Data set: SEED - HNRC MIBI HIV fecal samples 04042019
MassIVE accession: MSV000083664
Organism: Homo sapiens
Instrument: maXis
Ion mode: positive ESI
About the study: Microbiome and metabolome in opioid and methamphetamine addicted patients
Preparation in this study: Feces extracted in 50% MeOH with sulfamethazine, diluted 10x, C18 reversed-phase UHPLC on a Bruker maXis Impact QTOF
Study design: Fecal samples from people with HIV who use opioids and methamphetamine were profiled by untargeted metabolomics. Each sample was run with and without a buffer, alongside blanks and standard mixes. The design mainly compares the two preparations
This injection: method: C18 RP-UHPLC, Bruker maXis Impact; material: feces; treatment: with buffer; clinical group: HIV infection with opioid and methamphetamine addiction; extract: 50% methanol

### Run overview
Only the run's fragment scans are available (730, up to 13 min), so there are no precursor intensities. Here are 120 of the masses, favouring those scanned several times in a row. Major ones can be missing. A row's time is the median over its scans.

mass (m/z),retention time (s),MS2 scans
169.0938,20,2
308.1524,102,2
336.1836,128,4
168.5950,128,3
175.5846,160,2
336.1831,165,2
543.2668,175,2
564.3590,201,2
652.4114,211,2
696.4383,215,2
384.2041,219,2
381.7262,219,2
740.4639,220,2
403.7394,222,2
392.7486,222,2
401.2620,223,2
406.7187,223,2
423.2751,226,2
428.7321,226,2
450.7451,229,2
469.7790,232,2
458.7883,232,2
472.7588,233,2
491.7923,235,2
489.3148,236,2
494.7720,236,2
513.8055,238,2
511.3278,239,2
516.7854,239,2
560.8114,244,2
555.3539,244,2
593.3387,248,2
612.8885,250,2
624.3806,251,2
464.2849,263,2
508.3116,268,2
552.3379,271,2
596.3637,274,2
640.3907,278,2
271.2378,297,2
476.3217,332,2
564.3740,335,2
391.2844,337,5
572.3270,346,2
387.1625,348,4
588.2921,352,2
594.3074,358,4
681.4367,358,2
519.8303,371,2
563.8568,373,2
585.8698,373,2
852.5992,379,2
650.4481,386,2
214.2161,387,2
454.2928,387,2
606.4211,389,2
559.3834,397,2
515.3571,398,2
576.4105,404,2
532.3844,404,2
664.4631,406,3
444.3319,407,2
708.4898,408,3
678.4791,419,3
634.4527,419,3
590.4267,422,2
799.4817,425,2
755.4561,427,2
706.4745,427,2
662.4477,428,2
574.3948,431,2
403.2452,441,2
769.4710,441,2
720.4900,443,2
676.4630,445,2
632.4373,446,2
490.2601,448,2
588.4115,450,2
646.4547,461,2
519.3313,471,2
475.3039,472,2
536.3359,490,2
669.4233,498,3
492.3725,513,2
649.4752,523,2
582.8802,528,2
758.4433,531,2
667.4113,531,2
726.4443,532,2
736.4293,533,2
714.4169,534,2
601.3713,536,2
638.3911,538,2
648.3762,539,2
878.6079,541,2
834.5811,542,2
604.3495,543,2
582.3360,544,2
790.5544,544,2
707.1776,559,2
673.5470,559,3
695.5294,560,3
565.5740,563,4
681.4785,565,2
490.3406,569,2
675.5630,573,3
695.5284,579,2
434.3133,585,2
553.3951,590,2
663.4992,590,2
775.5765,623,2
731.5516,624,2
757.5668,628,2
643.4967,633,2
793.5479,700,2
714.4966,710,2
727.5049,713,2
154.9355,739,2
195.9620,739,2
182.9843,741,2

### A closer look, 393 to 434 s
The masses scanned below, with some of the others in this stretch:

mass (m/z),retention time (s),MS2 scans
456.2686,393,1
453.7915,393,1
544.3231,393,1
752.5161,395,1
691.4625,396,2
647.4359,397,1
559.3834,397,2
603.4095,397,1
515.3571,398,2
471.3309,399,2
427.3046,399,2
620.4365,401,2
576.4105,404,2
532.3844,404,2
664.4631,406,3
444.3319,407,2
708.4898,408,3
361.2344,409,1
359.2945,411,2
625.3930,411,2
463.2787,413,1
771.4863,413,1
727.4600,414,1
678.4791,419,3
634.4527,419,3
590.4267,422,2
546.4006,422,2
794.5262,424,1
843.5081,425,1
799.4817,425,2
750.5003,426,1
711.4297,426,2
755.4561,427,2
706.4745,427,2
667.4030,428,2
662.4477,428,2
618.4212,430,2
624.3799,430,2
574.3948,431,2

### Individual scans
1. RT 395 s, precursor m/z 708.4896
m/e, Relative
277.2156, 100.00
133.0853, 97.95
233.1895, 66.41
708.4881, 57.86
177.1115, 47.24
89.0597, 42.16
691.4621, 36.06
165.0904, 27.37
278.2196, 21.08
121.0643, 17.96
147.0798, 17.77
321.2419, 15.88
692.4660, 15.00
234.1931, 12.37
[M+NH4]+ of C36H66O12; best candidate, uncertain: Octoxynol-11, CC(C)(C)CC(C)(C)c1ccc(OCCOCCOCCOCCOCCOCCOCCOCCOCCOCCOCCO)cc1. (p = 0.56).
Peaks:
708.4881: precursor
691.4621: C36H67O12+ (NH3 lost)
321.2419: C20H33O3+
277.2156: C18H29O2+
233.1895: C16H25O+
177.1115: C8H17O4+
165.0904: C10H13O2+
147.0798: C10H11O+
121.0643: C8H9O+
89.0597: C4H9O2+
Chance of each structure for C36H66O12 [M+NH4]+:
Octoxynol-11, CC(C)(C)CC(C)(C)c1ccc(OCCOCCOCCOCCOCCOCCOCCOCCOCCOCCOCCO)cc1 0.56
CCCCCCCCc1ccc(OCCOCCOCCOCCOCCOCCOCCOCCOCCOCCOCCO)cc1 0.08
something else 0.36

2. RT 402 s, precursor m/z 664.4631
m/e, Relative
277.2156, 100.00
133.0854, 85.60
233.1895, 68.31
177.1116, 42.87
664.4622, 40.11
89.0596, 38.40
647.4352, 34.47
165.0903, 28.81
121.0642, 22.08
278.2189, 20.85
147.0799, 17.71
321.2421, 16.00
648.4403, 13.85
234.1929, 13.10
C34H66NO11+; most likely C34H62O11 as [M+NH4]+. No structure assigned. (p = 0.95).
Peaks:
664.4622: precursor
647.4352: C34H63O11+ (NH3 lost)
321.2421: C20H33O3+
277.2156: C18H29O2+
233.1895: C16H25O+
177.1116: C8H17O4+
165.0903: C10H13O2+
147.0799: C10H11O+
121.0642: C8H9O+
89.0596: C4H9O2+
Chance of each structure for C34H62O11 [M+NH4]+:
Oxtoxynol-10, CC(C)(C)CC(C)(C)c1ccc(OCCOCCOCCOCCOCCOCCOCCOCCOCCOCCO)cc1 0.47
CCCCCCCCc1ccc(OCCOCCOCCOCCOCCOCCOCCOCCOCCOCCO)cc1 0.09
CCCCCC(C)(C)c1ccc(OCCOCCOCCOCCOCCOCCOCCOCCOCCOCCO)cc1 0.03
something else 0.41

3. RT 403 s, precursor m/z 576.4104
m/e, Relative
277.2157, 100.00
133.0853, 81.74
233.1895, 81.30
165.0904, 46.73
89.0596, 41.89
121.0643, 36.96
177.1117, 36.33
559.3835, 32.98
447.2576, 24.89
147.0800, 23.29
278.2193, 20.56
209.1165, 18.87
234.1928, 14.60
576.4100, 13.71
[M+NH4]+ of C30H54O9; best candidate, uncertain: Anapoe-X-114, CC(C)(C)CC(C)(C)c1ccc(OCCOCCOCCOCCOCCOCCOCCOCCO)cc1. (p = 0.59). Class: Benzene and substituted derivatives.
Peaks:
576.4100: precursor
559.3835: C30H55O9+ (NH3 lost)
447.2576: C22H39O9+ (C8H19N lost)
277.2157: C18H29O2+
233.1895: C16H25O+
209.1165: C12H17O3+
177.1117: C8H17O4+
165.0904: C10H13O2+
147.0800: C10H11O+
121.0643: C8H9O+
89.0596: C4H9O2+
Chance of each structure for C30H54O9 [M+NH4]+:
Anapoe-X-114, CC(C)(C)CC(C)(C)c1ccc(OCCOCCOCCOCCOCCOCCOCCOCCO)cc1 0.59
something else 0.41

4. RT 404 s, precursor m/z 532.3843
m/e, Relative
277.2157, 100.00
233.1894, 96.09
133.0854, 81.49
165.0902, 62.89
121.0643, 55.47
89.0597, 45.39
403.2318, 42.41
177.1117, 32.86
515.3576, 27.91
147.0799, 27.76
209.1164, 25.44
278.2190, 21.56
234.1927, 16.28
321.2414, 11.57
Likely CC(C)(C)CC(C)(C)c1ccc(OCCOCCOCCOCCOCCOCCOCCO)cc1 (C28H50O8, [M+NH4]+). (p = 0.76).
Peaks:
515.3576: C28H51O8+ (NH3 lost)
403.2318: C20H35O8+ (C8H19N lost)
277.2157: C18H29O2+
233.1894: C16H25O+
209.1164: C12H17O3+
165.0902: C10H13O2+
147.0799: C10H11O+
121.0643: C8H9O+
Chance of each structure for C28H50O8 [M+NH4]+:
CC(C)(C)CC(C)(C)c1ccc(OCCOCCOCCOCCOCCOCCOCCO)cc1 0.76
something else 0.24

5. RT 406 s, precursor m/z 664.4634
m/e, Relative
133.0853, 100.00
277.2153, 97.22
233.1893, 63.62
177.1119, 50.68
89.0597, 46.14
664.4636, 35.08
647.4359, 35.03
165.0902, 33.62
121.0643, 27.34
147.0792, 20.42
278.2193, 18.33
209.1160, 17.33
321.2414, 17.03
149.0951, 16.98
C34H66NO11+; most likely C34H62O11 as [M+NH4]+. No structure assigned. (p = 0.95).
Peaks:
664.4636: precursor
647.4359: C34H63O11+ (NH3 lost)
321.2414: C20H33O3+
277.2153: C18H29O2+
233.1893: C16H25O+
209.1160: C12H17O3+
177.1119: C8H17O4+
165.0902: C10H13O2+
149.0951: C10H13O+
147.0792: C10H11O+
121.0643: C8H9O+
89.0597: C4H9O2+
Chance of each structure for C34H62O11 [M+NH4]+:
Oxtoxynol-10, CC(C)(C)CC(C)(C)c1ccc(OCCOCCOCCOCCOCCOCCOCCOCCOCCOCCO)cc1 0.47
CCCCCCCCc1ccc(OCCOCCOCCOCCOCCOCCOCCOCCOCCOCCO)cc1 0.09
CCCCCC(C)(C)c1ccc(OCCOCCOCCOCCOCCOCCOCCOCCOCCOCCO)cc1 0.03
something else 0.41

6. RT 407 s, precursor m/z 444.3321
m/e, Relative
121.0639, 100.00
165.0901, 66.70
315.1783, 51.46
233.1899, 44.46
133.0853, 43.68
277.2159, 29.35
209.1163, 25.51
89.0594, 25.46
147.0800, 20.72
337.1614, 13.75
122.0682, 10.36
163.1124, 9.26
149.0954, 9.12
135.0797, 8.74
[M+NH4]+ of C24H42O6; best candidate, uncertain: CC(C)(C)CC(C)(C)c1ccc(OCCOCCOCCOCCOCCO)cc1. (p = 0.67).
Peaks:
315.1783: C16H27O6+ (C8H19N lost)
233.1899: C16H25O+
209.1163: C12H17O3+
165.0901: C10H13O2+
149.0954: C10H13O+
147.0800: C10H11O+
135.0797: C9H11O+
121.0639: C8H9O+
Chance of each structure for C24H42O6 [M+NH4]+:
CC(C)(C)CC(C)(C)c1ccc(OCCOCCOCCOCCOCCO)cc1 0.67
CCCCCC(C)(C)c1ccc(OCCOCCOCCOCCOCCO)cc1 0.04
something else 0.29

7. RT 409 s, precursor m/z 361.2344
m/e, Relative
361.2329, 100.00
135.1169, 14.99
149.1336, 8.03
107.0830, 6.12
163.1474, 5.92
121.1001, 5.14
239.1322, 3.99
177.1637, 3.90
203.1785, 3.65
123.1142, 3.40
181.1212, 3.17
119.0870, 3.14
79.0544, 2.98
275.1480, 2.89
Best ion formula, uncertain: C20H34NaO4+. (p = 0.90).
Peaks:
361.2329: precursor
203.1785: C15H23+ (C5H11NaO4 lost)
181.1212: C11H17O2+ (C9H17NaO2 lost)
177.1637: C13H21+ (C7H13NaO4 lost)
163.1474: C12H19+ (C8H15NaO4 lost)
135.1169: C10H15+
121.1001: C9H13+
79.0544: C6H7+

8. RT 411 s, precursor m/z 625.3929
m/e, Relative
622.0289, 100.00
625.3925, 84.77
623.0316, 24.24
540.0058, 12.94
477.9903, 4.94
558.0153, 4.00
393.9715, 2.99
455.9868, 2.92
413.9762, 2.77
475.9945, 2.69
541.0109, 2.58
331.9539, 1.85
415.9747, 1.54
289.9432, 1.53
Best ion formula, uncertain: C32H58NaO10+. This ion alone may not settle the call. Some main peaks are unassigned, so the spectrum may be mixed.

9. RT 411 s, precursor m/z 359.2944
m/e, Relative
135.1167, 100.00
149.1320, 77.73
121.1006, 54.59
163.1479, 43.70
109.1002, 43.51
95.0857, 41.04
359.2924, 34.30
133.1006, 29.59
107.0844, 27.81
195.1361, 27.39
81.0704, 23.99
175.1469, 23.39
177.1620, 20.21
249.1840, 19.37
Tentatively Lithocholic acid, CC(CCC(=O)O)C1CCC2C3CCC4CC(O)CCC4(C)C3CCC12C or a related isomer (C24H40O3, [M+H-H2O]+). (p = 0.54).
Peaks:
359.2924: precursor
249.1840: C16H25O2+ (C8H14 lost)
175.1469: C13H19+ (C11H20O2 lost)
163.1479: C12H19+ (C12H20O2 lost)
149.1320: C11H17+
135.1167: C10H15+
121.1006: C9H13+
109.1002: C8H13+
107.0844: C8H11+
95.0857: C7H11+
81.0704: C6H9+
Chance of each structure for C24H40O3 [M+H-H2O]+:
Lithocholic acid, CC(CCC(=O)O)C1CCC2C3CCC4CC(O)CCC4(C)C3CCC12C 0.47
CC(CCC(=O)O)C1CCC2C3CCC4CCCC(O)C4(C)C3CCC12C 0.04
CC(CCC1CCC2C3CCC4CC(O)CCC4(C)C3CCC12C)C(=O)O 0.03
something else 0.46

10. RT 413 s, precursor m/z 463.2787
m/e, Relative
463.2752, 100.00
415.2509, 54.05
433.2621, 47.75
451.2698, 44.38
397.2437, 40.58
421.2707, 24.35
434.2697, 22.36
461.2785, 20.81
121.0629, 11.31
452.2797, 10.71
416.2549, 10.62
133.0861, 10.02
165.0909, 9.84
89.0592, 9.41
Low-mass fragments fit 165.0909 C10H13O2+, 89.0592 C4H9O2+.

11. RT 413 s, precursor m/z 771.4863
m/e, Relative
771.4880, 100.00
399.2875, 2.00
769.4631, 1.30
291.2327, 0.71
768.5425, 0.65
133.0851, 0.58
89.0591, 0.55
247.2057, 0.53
Best ion formula, uncertain: C39H72NaO13+. This ion alone may not settle the call. (p = 0.71).
Peaks:
771.4880: precursor
399.2875: C26H39O3+
247.2057: C17H27O+
89.0591: C4H9O2+

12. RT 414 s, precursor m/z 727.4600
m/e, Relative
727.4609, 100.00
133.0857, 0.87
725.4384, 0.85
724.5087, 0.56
Best ion formula, uncertain: C37H68NaO12+. This scan alone may not settle the call.

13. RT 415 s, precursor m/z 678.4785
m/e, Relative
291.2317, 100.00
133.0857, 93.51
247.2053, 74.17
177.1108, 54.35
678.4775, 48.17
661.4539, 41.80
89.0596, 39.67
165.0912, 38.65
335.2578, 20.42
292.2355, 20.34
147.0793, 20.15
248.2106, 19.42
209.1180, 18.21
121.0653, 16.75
Tentatively CCCCCCCCCc1ccc(OCCOCCOCCOCCOCCOCCOCCOCCOCCOCCO)cc1 or a related isomer (C35H64O11, [M+NH4]+). (p = 0.51).
Peaks:
678.4775: precursor
335.2578: C21H35O3+
291.2317: C19H31O2+
247.2053: C17H27O+
177.1108: C8H17O4+
165.0912: C10H13O2+
147.0793: C10H11O+
121.0653: C8H9O+
89.0596: C4H9O2+
Chance of each structure for C35H64O11 [M+NH4]+:
CCCCCCCCCc1ccc(OCCOCCOCCOCCOCCOCCOCCOCCOCCOCCO)cc1 0.27
CCCCCCC(C)(C)c1ccc(OCCOCCOCCOCCOCCOCCOCCOCCOCCOCCO)cc1 0.16
CC(C)CC(C)CC(C)c1ccc(OCCOCCOCCOCCOCCOCCOCCOCCOCCOCCO)cc1 0.04
something else 0.53

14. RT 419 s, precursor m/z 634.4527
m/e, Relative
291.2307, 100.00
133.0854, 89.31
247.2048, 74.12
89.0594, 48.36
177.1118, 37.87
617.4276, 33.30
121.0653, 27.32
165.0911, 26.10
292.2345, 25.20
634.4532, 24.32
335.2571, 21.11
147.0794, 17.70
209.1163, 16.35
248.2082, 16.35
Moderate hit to Nonoxynol-9, C(COCCOCCOCCOCCOCCOc1ccc(CCCCCCCCC)cc1)OCCOCCOCCO; C33H60O10 as [M+NH4]+. The formula is firmer than the structure.
Peaks:
634.4532: precursor
335.2571: C21H35O3+
291.2307: C19H31O2+
247.2048: C17H27O+
209.1163: C12H17O3+
177.1118: C8H17O4+
165.0911: C10H13O2+
147.0794: C10H11O+
121.0653: C8H9O+
89.0594: C4H9O2+

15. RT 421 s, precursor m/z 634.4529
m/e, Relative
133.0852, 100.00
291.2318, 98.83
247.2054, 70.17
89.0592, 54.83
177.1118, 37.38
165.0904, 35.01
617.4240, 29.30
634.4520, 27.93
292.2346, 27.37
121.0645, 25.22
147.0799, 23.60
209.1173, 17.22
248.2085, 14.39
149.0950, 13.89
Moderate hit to Nonoxynol-9, CCCCCCCCCc1ccc(OCCOCCOCCOCCOCCOCCOCCOCCOCCO)cc1; C33H60O10 as [M+NH4]+. The formula is firmer than the structure.
Peaks:
634.4520: precursor
617.4240: C33H61O10+ (NH3 lost)
291.2318: C19H31O2+
247.2054: C17H27O+
209.1173: C12H17O3+
177.1118: C8H17O4+
165.0904: C10H13O2+
149.0950: C10H13O+
147.0799: C10H11O+
121.0645: C8H9O+
89.0592: C4H9O2+

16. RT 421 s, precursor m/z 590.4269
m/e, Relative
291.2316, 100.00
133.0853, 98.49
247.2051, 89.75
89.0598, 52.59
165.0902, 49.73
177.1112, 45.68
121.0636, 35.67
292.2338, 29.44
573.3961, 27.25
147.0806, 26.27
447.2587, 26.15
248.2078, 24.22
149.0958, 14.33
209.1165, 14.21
Tentatively CCCCCCCCCc1ccc(OCCOCCOCCOCCOCCOCCOCCOCCO)cc1 or a related isomer (C31H56O9, [M+NH4]+). (p = 0.52).
Peaks:
573.3961: C31H57O9+ (NH3 lost)
447.2587: C22H39O9+ (C9H21N lost)
291.2316: C19H31O2+
247.2051: C17H27O+
209.1165: C12H17O3+
165.0902: C10H13O2+
149.0958: C10H13O+
147.0806: C10H11O+
121.0636: C8H9O+
Chance of each structure for C31H56O9 [M+NH4]+:
CCCCCCC(C)(C)c1ccc(OCCOCCOCCOCCOCCOCCOCCOCCO)cc1 0.19
CCCCCCCCCc1ccc(OCCOCCOCCOCCOCCOCCOCCOCCO)cc1 0.19
something else 0.62

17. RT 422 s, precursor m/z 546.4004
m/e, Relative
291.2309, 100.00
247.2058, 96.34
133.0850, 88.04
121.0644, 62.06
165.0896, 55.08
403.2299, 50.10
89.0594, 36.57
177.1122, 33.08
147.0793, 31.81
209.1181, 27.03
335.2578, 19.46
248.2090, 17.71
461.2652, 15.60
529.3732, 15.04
Tentatively CCCCCCCCCc1ccc(OCCOCCOCCOCCOCCOCCOCCO)cc1 or a related isomer (C29H52O8, [M+NH4]+). (p = 0.52). Class: Benzene and substituted derivatives.
Peaks:
529.3732: C29H53O8+ (NH3 lost)
403.2299: C20H35O8+ (C9H21N lost)
291.2309: C19H31O2+
247.2058: C17H27O+
165.0896: C10H13O2+
147.0793: C10H11O+
121.0644: C8H9O+
Chance of each structure for C29H52O8 [M+NH4]+:
CCCCCCCCCc1ccc(OCCOCCOCCOCCOCCOCCOCCO)cc1 0.21
CCCCCCC(C)(C)c1ccc(OCCOCCOCCOCCOCCOCCOCCO)cc1 0.18
something else 0.61

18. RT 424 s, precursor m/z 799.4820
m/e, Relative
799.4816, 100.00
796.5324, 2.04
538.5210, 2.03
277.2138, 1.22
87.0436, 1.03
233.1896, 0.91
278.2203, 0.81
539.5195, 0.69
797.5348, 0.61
The ion is C40H72NaO14+. This ion alone may not settle the call.

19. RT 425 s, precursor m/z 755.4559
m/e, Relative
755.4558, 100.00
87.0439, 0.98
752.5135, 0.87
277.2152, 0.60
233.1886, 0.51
C38H68NaO13+; most likely C38H68O13 as [M+Na]+. No structure assigned. This ion alone may not settle the call. (p = 0.88).
Peaks:
755.4558: precursor
277.2152: C18H29O2+
233.1886: C16H25O+
87.0439: C4H7O2+

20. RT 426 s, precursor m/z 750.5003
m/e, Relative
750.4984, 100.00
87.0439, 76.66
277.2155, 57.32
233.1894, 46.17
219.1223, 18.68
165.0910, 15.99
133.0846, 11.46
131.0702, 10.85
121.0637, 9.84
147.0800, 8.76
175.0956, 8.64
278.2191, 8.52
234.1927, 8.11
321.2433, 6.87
Elutes with scan 19, and together they fit one molecule, C38H68O13, as [M+Na]+ there and [M+NH4]+ here. Tentatively CCCCCCCCc1ccc(OCCOCCOCCOCCOCCOCCOCCOCCOCCOCCOCCOC(C)=O)cc1 or a related isomer (C38H68O13, [M+NH4]+). (p = 0.51).
Peaks:
750.4984: precursor
277.2155: C18H29O2+
233.1894: C16H25O+
219.1223: C10H19O5+
175.0956: C8H15O4+
165.0910: C10H13O2+
147.0800: C10H11O+
131.0702: C6H11O3+
121.0637: C8H9O+
87.0439: C4H7O2+

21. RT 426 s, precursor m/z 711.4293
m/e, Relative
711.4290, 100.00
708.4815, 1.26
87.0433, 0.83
The ion is C36H64NaO12+. This ion alone may not settle the call.

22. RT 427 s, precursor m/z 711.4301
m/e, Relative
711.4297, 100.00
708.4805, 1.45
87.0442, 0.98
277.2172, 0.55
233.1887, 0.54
Best ion formula, uncertain: C36H64NaO12+.

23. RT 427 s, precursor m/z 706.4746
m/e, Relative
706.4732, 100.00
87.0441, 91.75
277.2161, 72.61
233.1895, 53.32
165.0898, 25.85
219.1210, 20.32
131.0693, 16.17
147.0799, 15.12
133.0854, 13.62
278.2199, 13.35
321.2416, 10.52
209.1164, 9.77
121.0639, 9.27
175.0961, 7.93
C36H68NO12+; most likely C36H64O12 as [M+NH4]+. No structure assigned. (p = 0.98).
Peaks:
706.4732: precursor
321.2416: C20H33O3+
277.2161: C18H29O2+
233.1895: C16H25O+
209.1164: C12H17O3+
175.0961: C8H15O4+
165.0898: C10H13O2+
147.0799: C10H11O+
131.0693: C6H11O3+
121.0639: C8H9O+
87.0441: C4H7O2+
Chance of each structure for C36H64O12 [M+NH4]+:
CCCCCCCCc1ccc(OCCOCCOCCOCCOCCOCCOCCOCCOCCOCCOC(C)=O)cc1 0.20
CC(=O)OCCOCCOCCOCCOCCOCCOCCOCCOCCOCCOc1ccc(C(C)(C)CC(C)(C)C)cc1 (in silico) 0.13
something else 0.67

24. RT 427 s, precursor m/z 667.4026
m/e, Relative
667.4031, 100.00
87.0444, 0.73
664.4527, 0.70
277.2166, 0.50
The ion is C34H60NaO11+. This ion alone may not settle the call.

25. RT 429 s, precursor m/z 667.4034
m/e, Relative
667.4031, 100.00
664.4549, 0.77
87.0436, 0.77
The ion is C34H60NaO11+. This ion alone may not settle the call.

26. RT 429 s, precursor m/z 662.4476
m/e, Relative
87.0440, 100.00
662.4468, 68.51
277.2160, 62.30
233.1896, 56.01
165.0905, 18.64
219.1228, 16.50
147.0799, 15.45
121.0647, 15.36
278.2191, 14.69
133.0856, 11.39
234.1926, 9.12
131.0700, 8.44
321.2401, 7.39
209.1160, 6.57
Tentatively CCCCCCCCc1ccc(OCCOCCOCCOCCOCCOCCOCCOCCOCCOC(C)=O)cc1 or a related isomer (C34H60O11, [M+NH4]+). (p = 0.52).
Peaks:
662.4468: precursor
321.2401: C20H33O3+
277.2160: C18H29O2+
233.1896: C16H25O+
219.1228: C10H19O5+
209.1160: C12H17O3+
165.0905: C10H13O2+
147.0799: C10H11O+
131.0700: C6H11O3+
121.0647: C8H9O+
87.0440: C4H7O2+
Chance of each structure for C34H60O11 [M+NH4]+:
CCCCCCCCc1ccc(OCCOCCOCCOCCOCCOCCOCCOCCOCCOC(C)=O)cc1 0.22
CC(=O)OCCOCCOCCOCCOCCOCCOCCOCCOCCOc1ccc(C(C)(C)CC(C)(C)C)cc1 (in silico) 0.06
something else 0.72

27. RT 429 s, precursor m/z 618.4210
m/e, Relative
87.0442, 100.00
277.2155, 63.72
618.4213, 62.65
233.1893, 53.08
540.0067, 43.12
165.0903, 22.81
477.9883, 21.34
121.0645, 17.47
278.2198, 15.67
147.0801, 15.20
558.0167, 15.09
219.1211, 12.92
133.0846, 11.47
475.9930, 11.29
Tentatively CCCCCCCCc1ccc(OCCOCCOCCOCCOCCOCCOCCOCCOC(C)=O)cc1 or a related isomer (C32H56O10, [M+NH4]+). (p = 0.51).
Peaks:
618.4213: precursor
277.2155: C18H29O2+
233.1893: C16H25O+
219.1211: C10H19O5+
165.0903: C10H13O2+
147.0801: C10H11O+
121.0645: C8H9O+
87.0442: C4H7O2+
Chance of each structure for C32H56O10 [M+NH4]+:
CCCCCCCCc1ccc(OCCOCCOCCOCCOCCOCCOCCOCCOC(C)=O)cc1 0.28
CC(=O)OCCOCCOCCOCCOCCOCCOCCOCCOc1ccc(C(C)(C)CC(C)(C)C)cc1 (in silico) 0.11
something else 0.61

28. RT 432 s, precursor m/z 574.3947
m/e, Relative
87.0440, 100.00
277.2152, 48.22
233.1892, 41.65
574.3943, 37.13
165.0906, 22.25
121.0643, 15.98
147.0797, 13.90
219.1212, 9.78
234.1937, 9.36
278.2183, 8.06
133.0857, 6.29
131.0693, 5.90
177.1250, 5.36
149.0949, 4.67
C30H56NO9+; most likely C30H52O9 as [M+NH4]+. No structure assigned. (p = 0.98).
Peaks:
574.3943: precursor
277.2152: C18H29O2+
233.1892: C16H25O+
219.1212: C10H19O5+
165.0906: C10H13O2+
149.0949: C10H13O+
147.0797: C10H11O+
131.0693: C6H11O3+
121.0643: C8H9O+
87.0440: C4H7O2+
Chance of each structure for C30H52O9 [M+NH4]+:
CC(=O)OCCOCCOCCOCCOCCOCCOCCOc1ccc(C(C)(C)CC(C)(C)C)cc1 (in silico) 0.18
CCCCCCCCc1ccc(OCCOCCOCCOCCOCCOCCOCCOC(C)=O)cc1 0.17
CCCCCCCCc1ccc(OCCOCCOCCOCCOCCOCCOCCOCC=O)cc1 0.04
something else 0.61

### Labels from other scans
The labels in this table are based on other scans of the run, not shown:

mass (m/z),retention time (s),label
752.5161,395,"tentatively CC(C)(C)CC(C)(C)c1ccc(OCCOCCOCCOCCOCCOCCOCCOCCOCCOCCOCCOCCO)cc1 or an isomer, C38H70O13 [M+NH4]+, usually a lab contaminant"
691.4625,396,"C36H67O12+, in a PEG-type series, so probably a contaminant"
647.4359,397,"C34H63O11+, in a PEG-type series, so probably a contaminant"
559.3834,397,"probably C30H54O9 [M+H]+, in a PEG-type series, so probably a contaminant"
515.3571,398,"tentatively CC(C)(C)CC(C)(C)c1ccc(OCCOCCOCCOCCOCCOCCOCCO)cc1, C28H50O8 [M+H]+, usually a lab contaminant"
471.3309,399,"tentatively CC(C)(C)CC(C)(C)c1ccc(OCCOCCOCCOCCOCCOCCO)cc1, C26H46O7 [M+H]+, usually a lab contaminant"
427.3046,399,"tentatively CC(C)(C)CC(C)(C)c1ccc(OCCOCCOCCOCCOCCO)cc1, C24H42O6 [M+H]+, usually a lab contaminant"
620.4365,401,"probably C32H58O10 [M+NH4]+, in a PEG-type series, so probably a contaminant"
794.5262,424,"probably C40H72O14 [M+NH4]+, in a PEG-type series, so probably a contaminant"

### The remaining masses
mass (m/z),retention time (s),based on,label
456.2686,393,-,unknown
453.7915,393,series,"likely an ethoxylated polymer, in a series with steps of C2H4O"
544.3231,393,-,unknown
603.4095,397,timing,"probably [M+H]+ of the molecule that gives 620.4365 (C32H58O10), in a PEG-type series, so probably a contaminant"
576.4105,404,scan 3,"tentatively Anapoe-X-114, C30H54O9 [M+NH4]+, usually a lab contaminant"
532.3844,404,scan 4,"likely CC(C)(C)CC(C)(C)c1ccc(OCCOCCOCCOCCOCCOCCOCCO)cc1, C28H50O8 [M+NH4]+, usually a lab contaminant"
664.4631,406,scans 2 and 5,"probably C34H62O11 [M+NH4]+, in a PEG-type series, so probably a contaminant"
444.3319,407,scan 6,"tentatively CC(C)(C)CC(C)(C)c1ccc(OCCOCCOCCOCCOCCO)cc1, C24H42O6 [M+NH4]+, usually a lab contaminant"
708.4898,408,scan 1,"tentatively Octoxynol-11, C36H66O12 [M+NH4]+, usually a lab contaminant"
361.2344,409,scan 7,tentatively C20H34NaO4+
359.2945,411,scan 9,"tentatively Lithocholic acid or an isomer, C24H40O3 [M+H-H2O]+"
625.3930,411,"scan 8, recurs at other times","tentatively C32H58NaO10+ (the spectrum may be mixed) (perhaps background, or a peak's tail)"
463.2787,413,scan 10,unknown
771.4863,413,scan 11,tentatively C39H72NaO13+
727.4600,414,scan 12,tentatively C37H68NaO12+
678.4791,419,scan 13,"tentatively CCCCCCCCCc1ccc(OCCOCCOCCOCCOCCOCCOCCOCCOCCOCCO)cc1 or an isomer, C35H64O11 [M+NH4]+, usually a lab contaminant"
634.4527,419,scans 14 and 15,"tentatively Nonoxynol-9 or an isomer, C33H60O10 [M+NH4]+, usually a lab contaminant"
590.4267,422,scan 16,"tentatively CCCCCCCCCc1ccc(OCCOCCOCCOCCOCCOCCOCCOCCO)cc1 or an isomer, C31H56O9 [M+NH4]+, usually a lab contaminant"
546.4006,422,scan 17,"tentatively CCCCCCCCCc1ccc(OCCOCCOCCOCCOCCOCCOCCO)cc1 or an isomer, C29H52O8 [M+NH4]+, usually a lab contaminant"
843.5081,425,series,"likely an ethoxylated polymer, in a series with steps of C2H4O"
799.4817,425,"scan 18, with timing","probably [M+Na]+ of the molecule that gives 794.5262 (C40H72O14), in a PEG-type series, so probably a contaminant"
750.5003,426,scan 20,"tentatively CCCCCCCCc1ccc(OCCOCCOCCOCCOCCOCCOCCOCCOCCOCCOCCOC(C)=O)cc1 or an isomer, C38H68O13 [M+NH4]+, usually a lab contaminant"
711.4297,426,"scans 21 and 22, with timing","probably [M+Na]+ of the molecule that gives 706.4745 (C36H64O12), in a PEG-type series, so probably a contaminant"
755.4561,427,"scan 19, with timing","probably [M+Na]+ of the molecule that gives 750.5003 (C38H68O13), usually a lab contaminant"
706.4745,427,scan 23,"probably C36H64O12 [M+NH4]+, in a PEG-type series, so probably a contaminant"
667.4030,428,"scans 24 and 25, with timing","probably [M+Na]+ of the molecule that gives 662.4477 (C34H60O11), usually a lab contaminant"
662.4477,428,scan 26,"tentatively CCCCCCCCc1ccc(OCCOCCOCCOCCOCCOCCOCCOCCOCCOC(C)=O)cc1 or an isomer, C34H60O11 [M+NH4]+, usually a lab contaminant"
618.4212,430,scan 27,"tentatively CCCCCCCCc1ccc(OCCOCCOCCOCCOCCOCCOCCOCCOC(C)=O)cc1 or an isomer, C32H56O10 [M+NH4]+, usually a lab contaminant"
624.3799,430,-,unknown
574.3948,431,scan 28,"probably C30H52O9 [M+NH4]+, in a PEG-type series, so probably a contaminant"

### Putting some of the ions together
- At 401 s, 2 masses probably come from one molecule, C32H58O10, in a PEG-type series, so probably a contaminant: 620.4365 [M+NH4]+ and 603.4095 [M+H]+.
- At 424 s, 2 masses probably come from one molecule, C40H72O14, in a PEG-type series, so probably a contaminant: 794.5262 [M+NH4]+ and 799.4817 [M+Na]+.
- At 426 s, 2 masses probably come from one molecule, tentatively CCCCCCCCc1ccc(OCCOCCOCCOCCOCCOCCOCCOCCOCCOCCOCCOC(C)=O)cc1 or an isomer (C38H68O13), usually a lab contaminant: 750.5003 [M+NH4]+ and 755.4561 [M+Na]+.
- At 427 s, 2 masses probably come from one molecule, C36H64O12, in a PEG-type series, so probably a contaminant: 706.4745 [M+NH4]+ and 711.4297 [M+Na]+.
- At 428 s, 2 masses probably come from one molecule, tentatively CCCCCCCCc1ccc(OCCOCCOCCOCCOCCOCCOCCOCCOCCOC(C)=O)cc1 or an isomer (C34H60O11), usually a lab contaminant: 662.4477 [M+NH4]+ and 667.4030 [M+Na]+.